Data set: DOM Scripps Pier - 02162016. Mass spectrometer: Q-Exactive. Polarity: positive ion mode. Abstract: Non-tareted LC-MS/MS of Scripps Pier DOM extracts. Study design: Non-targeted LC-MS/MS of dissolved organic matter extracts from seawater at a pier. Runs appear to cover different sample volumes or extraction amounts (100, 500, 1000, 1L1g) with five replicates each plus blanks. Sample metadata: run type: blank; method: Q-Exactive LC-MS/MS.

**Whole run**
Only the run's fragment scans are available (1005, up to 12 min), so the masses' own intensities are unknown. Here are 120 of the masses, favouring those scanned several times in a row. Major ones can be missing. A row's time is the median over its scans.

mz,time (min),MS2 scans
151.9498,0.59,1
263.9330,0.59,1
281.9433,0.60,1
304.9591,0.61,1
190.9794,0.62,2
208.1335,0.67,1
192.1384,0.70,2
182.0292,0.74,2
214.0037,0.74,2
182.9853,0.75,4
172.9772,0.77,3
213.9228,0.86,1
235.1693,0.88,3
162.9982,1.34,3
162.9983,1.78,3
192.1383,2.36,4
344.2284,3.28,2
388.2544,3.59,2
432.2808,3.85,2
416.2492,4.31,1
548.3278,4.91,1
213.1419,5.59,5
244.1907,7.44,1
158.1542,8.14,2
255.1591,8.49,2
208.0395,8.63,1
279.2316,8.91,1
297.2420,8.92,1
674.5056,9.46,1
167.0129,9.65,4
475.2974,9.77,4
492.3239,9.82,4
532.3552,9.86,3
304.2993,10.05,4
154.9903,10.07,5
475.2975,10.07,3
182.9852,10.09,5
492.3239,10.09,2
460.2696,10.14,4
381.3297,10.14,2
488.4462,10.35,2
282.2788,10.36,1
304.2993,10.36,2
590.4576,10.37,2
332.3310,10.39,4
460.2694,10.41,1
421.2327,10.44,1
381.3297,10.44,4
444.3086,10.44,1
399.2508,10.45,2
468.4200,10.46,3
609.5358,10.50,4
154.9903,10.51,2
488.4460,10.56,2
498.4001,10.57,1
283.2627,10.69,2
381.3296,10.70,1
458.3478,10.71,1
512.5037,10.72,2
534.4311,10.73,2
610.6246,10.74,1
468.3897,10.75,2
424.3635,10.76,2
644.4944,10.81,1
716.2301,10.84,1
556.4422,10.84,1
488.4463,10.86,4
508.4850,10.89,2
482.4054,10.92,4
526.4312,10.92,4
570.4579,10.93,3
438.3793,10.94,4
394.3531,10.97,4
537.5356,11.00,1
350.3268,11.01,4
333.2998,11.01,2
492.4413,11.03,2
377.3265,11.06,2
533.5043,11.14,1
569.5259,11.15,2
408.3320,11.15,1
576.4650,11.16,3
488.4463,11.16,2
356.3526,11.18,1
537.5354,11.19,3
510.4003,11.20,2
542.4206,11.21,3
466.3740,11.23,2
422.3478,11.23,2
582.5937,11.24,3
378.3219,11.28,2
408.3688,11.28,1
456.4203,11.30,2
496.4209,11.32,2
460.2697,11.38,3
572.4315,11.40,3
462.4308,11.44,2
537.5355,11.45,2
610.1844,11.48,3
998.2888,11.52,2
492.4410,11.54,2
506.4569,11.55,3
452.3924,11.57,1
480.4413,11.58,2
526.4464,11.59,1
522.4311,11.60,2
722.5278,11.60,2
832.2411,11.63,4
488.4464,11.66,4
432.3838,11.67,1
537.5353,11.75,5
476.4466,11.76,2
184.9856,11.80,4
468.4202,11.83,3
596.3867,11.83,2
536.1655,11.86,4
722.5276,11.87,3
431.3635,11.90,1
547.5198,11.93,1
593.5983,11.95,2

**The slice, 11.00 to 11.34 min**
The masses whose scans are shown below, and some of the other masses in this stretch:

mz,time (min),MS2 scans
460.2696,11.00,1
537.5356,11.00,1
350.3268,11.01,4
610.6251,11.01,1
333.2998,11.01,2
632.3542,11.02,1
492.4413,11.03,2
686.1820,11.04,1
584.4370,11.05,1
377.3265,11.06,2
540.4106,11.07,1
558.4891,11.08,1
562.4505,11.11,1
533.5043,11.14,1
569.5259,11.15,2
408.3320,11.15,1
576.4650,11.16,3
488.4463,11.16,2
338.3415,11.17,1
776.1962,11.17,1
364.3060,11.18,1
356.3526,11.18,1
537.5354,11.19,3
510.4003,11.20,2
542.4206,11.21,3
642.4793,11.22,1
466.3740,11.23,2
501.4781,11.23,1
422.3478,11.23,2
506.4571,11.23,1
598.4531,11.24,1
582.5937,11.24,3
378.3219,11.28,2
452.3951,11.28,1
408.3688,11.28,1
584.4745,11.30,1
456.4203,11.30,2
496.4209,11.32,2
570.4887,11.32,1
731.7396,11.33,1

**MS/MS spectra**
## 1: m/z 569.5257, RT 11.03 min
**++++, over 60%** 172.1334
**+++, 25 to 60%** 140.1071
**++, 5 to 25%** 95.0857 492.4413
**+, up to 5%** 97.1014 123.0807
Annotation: Ranked ion formulas (unconfirmed): C34H69N2O4+, score 0.85. Under C34H69N2O4+: fragment formulas: 492.4413 C31H58NO3+, 172.1334 C9H18NO2+, 140.1071 C8H14NO+, 97.1014 C7H13+, 95.0857 C7H11+.

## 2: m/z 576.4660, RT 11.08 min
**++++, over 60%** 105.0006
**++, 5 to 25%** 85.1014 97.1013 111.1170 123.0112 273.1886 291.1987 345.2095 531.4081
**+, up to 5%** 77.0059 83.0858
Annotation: Likely formula C32H62O5S ([M+NH4]+, ion C32H66NO5S+). Likely class: Carboxylic acids and derivatives.
Peaks:
77.0059: C2H5OS+
83.0858: C6H11+
85.1014: C6H13+
97.1013: C7H13+
105.0006: C3H5O2S+
111.1170: C8H15+
123.0112: C3H7O3S+
273.1886: C15H29O2S+
291.1987: C15H31O3S+
531.4081: C30H59O5S+ (C2H7N lost)

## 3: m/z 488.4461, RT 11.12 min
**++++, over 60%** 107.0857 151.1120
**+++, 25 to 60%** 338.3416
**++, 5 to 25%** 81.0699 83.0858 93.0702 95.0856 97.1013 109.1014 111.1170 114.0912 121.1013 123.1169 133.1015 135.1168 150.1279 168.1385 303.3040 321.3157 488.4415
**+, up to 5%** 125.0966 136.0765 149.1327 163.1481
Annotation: Ion formula C32H58NO2+; adduct and structure open.
Peaks:
81.0699: C6H9+
83.0858: C6H11+
93.0702: C7H9+
95.0856: C7H11+
97.1013: C7H13+
107.0857: C8H11+
109.1014: C8H13+
111.1170: C8H15+
114.0912: C6H12NO+
121.1013: C9H13+
123.1169: C9H15+
133.1015: C10H13+
135.1168: C10H15+
136.0765: C8H10NO+
150.1279: C10H16N+
151.1120: C10H15O+
163.1481: C12H19+
168.1385: C10H18NO+
303.3040: C22H39+
321.3157: C22H41O+
338.3416: C22H44NO+
488.4415: precursor

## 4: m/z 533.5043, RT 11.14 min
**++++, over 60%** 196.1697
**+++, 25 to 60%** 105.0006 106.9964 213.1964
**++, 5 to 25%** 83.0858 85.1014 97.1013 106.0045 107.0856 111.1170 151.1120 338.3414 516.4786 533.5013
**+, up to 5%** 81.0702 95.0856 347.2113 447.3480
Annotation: Fragments with one fitting formula: 111.1170 C8H15+, 107.0856 C8H11+, 97.1013 C7H13+, 85.1014 C6H13+, 83.0858 C6H11+.

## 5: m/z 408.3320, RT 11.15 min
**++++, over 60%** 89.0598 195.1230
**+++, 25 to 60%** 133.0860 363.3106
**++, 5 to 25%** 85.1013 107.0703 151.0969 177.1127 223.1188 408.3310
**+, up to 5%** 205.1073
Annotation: Tentatively 2-[2-[2-(2-dodecoxyethoxy)ethoxy]ethoxy]ethyl formate, CCCCCCCCCCCCOCCOCCOCCOCCOC=O or a related isomer (C21H42O6, [M+NH4]+). Likely class: Carboxylic acids and derivatives.
Peaks:
85.1013: C6H13+
107.0703: C4H11O3+
151.0969: C6H15O4+
195.1230: C8H19O5+
223.1188: C9H19O6+
363.3106: C20H43O5+ (CH3NO lost)
408.3310: precursor

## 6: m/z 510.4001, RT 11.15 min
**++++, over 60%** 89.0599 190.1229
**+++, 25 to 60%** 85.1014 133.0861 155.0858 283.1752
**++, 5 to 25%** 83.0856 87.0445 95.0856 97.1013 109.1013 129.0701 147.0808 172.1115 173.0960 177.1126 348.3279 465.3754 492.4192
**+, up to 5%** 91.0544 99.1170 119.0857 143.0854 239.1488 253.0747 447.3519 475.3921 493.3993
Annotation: Best ion formula, uncertain: C26H56NO8+. This scan alone may not settle the call.
Peaks:
83.0856: C6H11+
85.1014: C6H13+
87.0445: C4H7O2+
89.0599: C4H9O2+
95.0856: C7H11+
97.1013: C7H13+
109.1013: C8H13+
129.0701: C10H9+
133.0861: C6H13O3+
143.0854: C11H11+
147.0808: C10H11O+
155.0858: C12H11+
172.1115: C12H14N+
173.0960: C12H13O+
177.1126: C8H17O4+
190.1229: C12H16NO+
283.1752: C12H27O7+
348.3279: C23H42NO+

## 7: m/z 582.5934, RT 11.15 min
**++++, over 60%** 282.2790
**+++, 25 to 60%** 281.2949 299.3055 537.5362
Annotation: Tentatively N-[2-(hexadecanoylamino)ethyl]octadecanamide, CCCCCCCCCCCCCCCCCC(=O)NCCNC(=O)CCCCCCCCCCCCCCC or a related isomer (C36H72N2O2, [M+NH4]+).
Peaks:
281.2949: C18H37N2+
282.2790: C18H36NO+
299.3055: C18H39N2O+
537.5362: C34H69N2O2+ (C2H7N lost)

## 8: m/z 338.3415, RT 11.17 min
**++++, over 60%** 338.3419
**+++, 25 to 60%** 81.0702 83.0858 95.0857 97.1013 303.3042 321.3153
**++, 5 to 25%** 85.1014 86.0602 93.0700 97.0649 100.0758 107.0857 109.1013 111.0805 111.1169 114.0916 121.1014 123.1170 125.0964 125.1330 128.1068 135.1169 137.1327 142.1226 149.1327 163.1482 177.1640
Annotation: Ion formula C22H44NO+; adduct and structure open. Likely class: Fatty Acyls.
Peaks:
81.0702: C6H9+
83.0858: C6H11+
85.1014: C6H13+
86.0602: C4H8NO+
93.0700: C7H9+
95.0857: C7H11+
97.0649: C6H9O+
97.1013: C7H13+
100.0758: C5H10NO+
107.0857: C8H11+
109.1013: C8H13+
111.0805: C7H11O+
111.1169: C8H15+
114.0916: C6H12NO+
121.1014: C9H13+
123.1170: C9H15+
125.0964: C8H13O+
125.1330: C9H17+
128.1068: C7H14NO+
135.1169: C10H15+
137.1327: C10H17+
142.1226: C8H16NO+
149.1327: C11H17+
163.1482: C12H19+
177.1640: C13H21+
303.3042: C22H39+ (H2O + NH3 lost)
321.3153: C22H41O+ (NH3 lost)
338.3419: precursor

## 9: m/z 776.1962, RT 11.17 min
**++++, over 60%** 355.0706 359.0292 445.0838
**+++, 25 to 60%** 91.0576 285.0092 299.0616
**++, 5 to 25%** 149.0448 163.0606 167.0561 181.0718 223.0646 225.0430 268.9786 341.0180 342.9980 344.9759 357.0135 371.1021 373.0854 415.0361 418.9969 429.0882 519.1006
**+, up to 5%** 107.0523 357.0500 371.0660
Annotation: Likely siloxane background ion.

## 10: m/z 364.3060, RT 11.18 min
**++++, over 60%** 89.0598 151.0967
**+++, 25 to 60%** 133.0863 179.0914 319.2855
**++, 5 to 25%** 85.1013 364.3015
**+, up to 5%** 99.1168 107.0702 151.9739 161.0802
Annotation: Tentatively 2-[2-(2-dodecoxyethoxy)ethoxy]ethyl formate, CCCCCCCCCCCCOCCOCCOCCOC=O or a related isomer (C19H38O5, [M+NH4]+).
Peaks:
85.1013: C6H13+
107.0702: C4H11O3+
151.0967: C6H15O4+
161.0802: C7H13O4+
179.0914: C7H15O5+
319.2855: C18H39O4+ (CH3NO lost)

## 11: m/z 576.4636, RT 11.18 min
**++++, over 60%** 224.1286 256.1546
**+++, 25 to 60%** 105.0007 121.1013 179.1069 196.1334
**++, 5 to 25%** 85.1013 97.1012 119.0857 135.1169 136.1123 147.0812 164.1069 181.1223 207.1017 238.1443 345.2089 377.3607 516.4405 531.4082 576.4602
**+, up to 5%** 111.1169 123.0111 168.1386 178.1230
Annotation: Best ion formula, uncertain: C32H66NO5S+. This scan alone may not settle the call.
Peaks:
85.1013: C6H13+
97.1012: C7H13+
105.0007: C3H5O2S+
119.0857: C9H11+
121.1013: C9H13+
135.1169: C10H15+
147.0812: C10H11O+
164.1069: C10H14NO+
168.1386: C10H18NO+
179.1069: C11H15O2+
181.1223: C11H17O2+
196.1334: C11H18NO2+
207.1017: C12H15O3+
224.1286: C12H18NO3+
238.1443: C13H20NO3+
256.1546: C13H22NO4+
531.4082: C30H59O5S+ (C2H7N lost)
576.4602: precursor

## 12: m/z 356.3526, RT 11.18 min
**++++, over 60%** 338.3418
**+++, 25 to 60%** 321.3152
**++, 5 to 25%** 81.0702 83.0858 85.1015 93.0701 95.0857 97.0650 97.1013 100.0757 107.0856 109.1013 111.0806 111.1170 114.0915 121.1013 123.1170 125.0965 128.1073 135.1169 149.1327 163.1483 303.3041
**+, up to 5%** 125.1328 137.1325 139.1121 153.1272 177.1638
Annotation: Ion formula C22H46NO2+; adduct and structure open. Likely class: Fatty Acyls.
Peaks:
81.0702: C6H9+
83.0858: C6H11+
85.1015: C6H13+
93.0701: C7H9+
95.0857: C7H11+
97.0650: C6H9O+
97.1013: C7H13+
100.0757: C5H10NO+
107.0856: C8H11+
109.1013: C8H13+
111.0806: C7H11O+
111.1170: C8H15+
114.0915: C6H12NO+
121.1013: C9H13+
123.1170: C9H15+
125.0965: C8H13O+
128.1073: C7H14NO+
135.1169: C10H15+
137.1325: C10H17+
149.1327: C11H17+
163.1483: C12H19+
303.3041: C22H39+ (2 H2O + NH3 lost)
321.3152: C22H41O+ (H2O + NH3 lost)
338.3418: C22H44NO+ (H2O lost)

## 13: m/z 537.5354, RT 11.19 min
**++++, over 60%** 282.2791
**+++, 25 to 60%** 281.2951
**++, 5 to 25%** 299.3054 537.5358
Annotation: [M+H]+ of C34H68N2O2; probably N-[2-(hexadecanoylamino)ethyl]hexadecanamide, CCCCCCCCCCCCCCCC(=O)NCCNC(=O)CCCCCCCCCCCCCCC or a near isomer. Likely class: Fatty Acyls.
Peaks:
281.2951: C18H37N2+
282.2791: C18H36NO+
299.3054: C18H39N2O+
537.5358: precursor

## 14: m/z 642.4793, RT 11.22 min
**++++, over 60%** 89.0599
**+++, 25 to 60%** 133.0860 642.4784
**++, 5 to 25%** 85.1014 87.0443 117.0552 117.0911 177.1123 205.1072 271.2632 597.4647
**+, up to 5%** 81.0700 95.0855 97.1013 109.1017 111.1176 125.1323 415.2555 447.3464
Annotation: Likely formula C32H64O11 ([M+NH4]+, ion C32H68NO11+). Likely class: Carboxylic acids and derivatives.
Peaks:
85.1014: C6H13+
87.0443: C4H7O2+
89.0599: C4H9O2+
97.1013: C7H13+
117.0552: C5H9O3+
117.0911: C6H13O2+
125.1323: C9H17+
133.0860: C6H13O3+
177.1123: C8H17O4+
205.1072: C9H17O5+
271.2632: C17H35O2+
415.2555: C18H39O10+
642.4784: precursor

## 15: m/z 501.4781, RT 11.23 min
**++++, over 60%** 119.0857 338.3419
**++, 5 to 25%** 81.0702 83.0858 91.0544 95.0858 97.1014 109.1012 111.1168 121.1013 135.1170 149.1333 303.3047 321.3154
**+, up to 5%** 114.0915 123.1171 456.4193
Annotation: Ion formula C33H61N2O+; adduct and structure open.
Peaks:
81.0702: C6H9+
83.0858: C6H11+
91.0544: C7H7+
95.0858: C7H11+
97.1014: C7H13+
109.1012: C8H13+
111.1168: C8H15+
119.0857: C9H11+
121.1013: C9H13+
135.1170: C10H15+
149.1333: C11H17+
303.3047: C22H39+
321.3154: C22H41O+
338.3419: C22H44NO+

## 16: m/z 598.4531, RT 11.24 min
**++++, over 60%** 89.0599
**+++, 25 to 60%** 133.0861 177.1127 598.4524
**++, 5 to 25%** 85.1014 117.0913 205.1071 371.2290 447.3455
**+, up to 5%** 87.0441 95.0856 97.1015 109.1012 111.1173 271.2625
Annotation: Likely formula C30H60O10 ([M+NH4]+, ion C30H64NO10+). Likely class: Carboxylic acids and derivatives.
Peaks:
85.1014: C6H13+
87.0441: C4H7O2+
89.0599: C4H9O2+
117.0913: C6H13O2+
133.0861: C6H13O3+
177.1127: C8H17O4+
205.1071: C9H17O5+
371.2290: C16H35O9+
598.4524: precursor
Structure candidates for C30H60O10 [M+NH4]+, most likely first:
CCCCCCCCCCCCCC(=O)OCCOCCOCCOCCOCCOCCOCCOCCO: 0.22
something else: 0.78

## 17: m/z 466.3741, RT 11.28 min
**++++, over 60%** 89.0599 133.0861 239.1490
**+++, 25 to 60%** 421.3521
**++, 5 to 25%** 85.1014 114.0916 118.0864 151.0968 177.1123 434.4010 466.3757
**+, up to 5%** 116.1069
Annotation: Likely formula C24H48O7 ([M+NH4]+, ion C24H52NO7+). Likely class: Carboxylic acids and derivatives.
Peaks:
85.1014: C6H13+
151.0968: C6H15O4+
239.1490: C10H23O6+
421.3521: C23H49O6+ (CH3NO lost)
466.3757: precursor

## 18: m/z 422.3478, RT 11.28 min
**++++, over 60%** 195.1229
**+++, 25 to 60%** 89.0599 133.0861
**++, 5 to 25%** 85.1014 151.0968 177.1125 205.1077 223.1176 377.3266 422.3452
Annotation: Likely formula C22H44O6 ([M+NH4]+, ion C22H48NO6+). Likely class: Carboxylic acids and derivatives.
Peaks:
85.1014: C6H13+
151.0968: C6H15O4+
195.1229: C8H19O5+
205.1077: C9H17O5+
223.1176: C9H19O6+
377.3266: C21H45O5+ (CH3NO lost)
422.3452: precursor
Structure candidates for C22H44O6 [M+NH4]+, most likely first:
CCCCCCCCCCCCCOCCOCCOCCOCCOC=O (in silico): 0.12
something else: 0.88

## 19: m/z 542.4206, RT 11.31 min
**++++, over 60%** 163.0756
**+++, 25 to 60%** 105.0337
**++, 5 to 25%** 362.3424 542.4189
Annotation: Ranked ion formulas (unconfirmed): C34H56NO4+, score 0.78. Under C34H56NO4+: peaks explained: 362.3424 C24H44NO+, 163.0756 C10H11O2+, 105.0337 C7H5O+.

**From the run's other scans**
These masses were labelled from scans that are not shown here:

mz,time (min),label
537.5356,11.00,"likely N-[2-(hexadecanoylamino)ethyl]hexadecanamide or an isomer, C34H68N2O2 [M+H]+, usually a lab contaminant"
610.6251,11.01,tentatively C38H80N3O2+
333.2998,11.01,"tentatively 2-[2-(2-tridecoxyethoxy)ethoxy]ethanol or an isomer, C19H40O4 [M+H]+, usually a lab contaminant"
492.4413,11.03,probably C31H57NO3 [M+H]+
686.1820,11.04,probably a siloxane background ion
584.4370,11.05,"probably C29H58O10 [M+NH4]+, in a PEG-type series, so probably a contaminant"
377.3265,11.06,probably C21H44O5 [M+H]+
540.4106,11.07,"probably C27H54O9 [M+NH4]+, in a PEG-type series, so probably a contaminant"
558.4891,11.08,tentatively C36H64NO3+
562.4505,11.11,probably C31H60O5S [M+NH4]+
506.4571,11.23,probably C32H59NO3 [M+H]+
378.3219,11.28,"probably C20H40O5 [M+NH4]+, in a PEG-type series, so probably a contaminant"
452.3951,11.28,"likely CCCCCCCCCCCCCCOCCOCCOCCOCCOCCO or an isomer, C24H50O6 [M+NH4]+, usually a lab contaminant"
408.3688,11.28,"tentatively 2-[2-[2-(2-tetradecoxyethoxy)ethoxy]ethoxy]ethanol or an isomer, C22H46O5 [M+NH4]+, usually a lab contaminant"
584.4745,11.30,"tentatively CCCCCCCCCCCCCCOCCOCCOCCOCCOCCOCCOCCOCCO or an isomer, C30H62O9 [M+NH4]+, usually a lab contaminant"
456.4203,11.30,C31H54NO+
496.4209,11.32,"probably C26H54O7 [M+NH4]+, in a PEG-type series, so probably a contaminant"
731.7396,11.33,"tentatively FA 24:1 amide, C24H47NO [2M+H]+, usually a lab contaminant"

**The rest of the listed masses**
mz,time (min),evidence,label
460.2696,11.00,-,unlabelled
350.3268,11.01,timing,"probably [M+NH4]+ of the molecule that gives 333.2998 (tentatively 2-[2-(2-tridecoxyethoxy)ethoxy]ethanol or an isomer), usually a lab contaminant"
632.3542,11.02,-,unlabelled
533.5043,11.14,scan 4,unlabelled
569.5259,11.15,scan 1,unlabelled
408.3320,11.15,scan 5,"tentatively 2-[2-[2-(2-dodecoxyethoxy)ethoxy]ethoxy]ethyl formate or an isomer, C21H42O6 [M+NH4]+, usually a lab contaminant"
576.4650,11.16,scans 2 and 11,probably C32H62O5S [M+NH4]+
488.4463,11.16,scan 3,C32H58NO2+
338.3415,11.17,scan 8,C22H44NO+
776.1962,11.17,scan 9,probably a siloxane background ion
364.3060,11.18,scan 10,"tentatively 2-[2-(2-dodecoxyethoxy)ethoxy]ethyl formate or an isomer, C19H38O5 [M+NH4]+, usually a lab contaminant"
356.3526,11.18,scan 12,C22H46NO2+
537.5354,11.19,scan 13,"likely N-[2-(hexadecanoylamino)ethyl]hexadecanamide or an isomer, C34H68N2O2 [M+H]+, usually a lab contaminant"
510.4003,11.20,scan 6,"tentatively C26H56NO8+, in a PEG-type series, so probably a contaminant"
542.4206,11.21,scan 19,unlabelled
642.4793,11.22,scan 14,"probably C32H64O11 [M+NH4]+, in a PEG-type series, so probably a contaminant"
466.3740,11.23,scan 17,"probably C24H48O7 [M+NH4]+, in a PEG-type series, so probably a contaminant"
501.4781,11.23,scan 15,C33H61N2O+
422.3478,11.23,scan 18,"probably C22H44O6 [M+NH4]+, in a PEG-type series, so probably a contaminant"
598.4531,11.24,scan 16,"probably C30H60O10 [M+NH4]+, in a PEG-type series, so probably a contaminant"
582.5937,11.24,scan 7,"tentatively N-[2-(hexadecanoylamino)ethyl]octadecanamide or an isomer, C36H72N2O2 [M+NH4]+, usually a lab contaminant"
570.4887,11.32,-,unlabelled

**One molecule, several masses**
- At 11.01 min, 2 masses probably come from one molecule, tentatively 2-[2-(2-tridecoxyethoxy)ethoxy]ethanol or an isomer (C19H40O4), usually a lab contaminant: 333.2998 [M+H]+ and 350.3268 [M+NH4]+.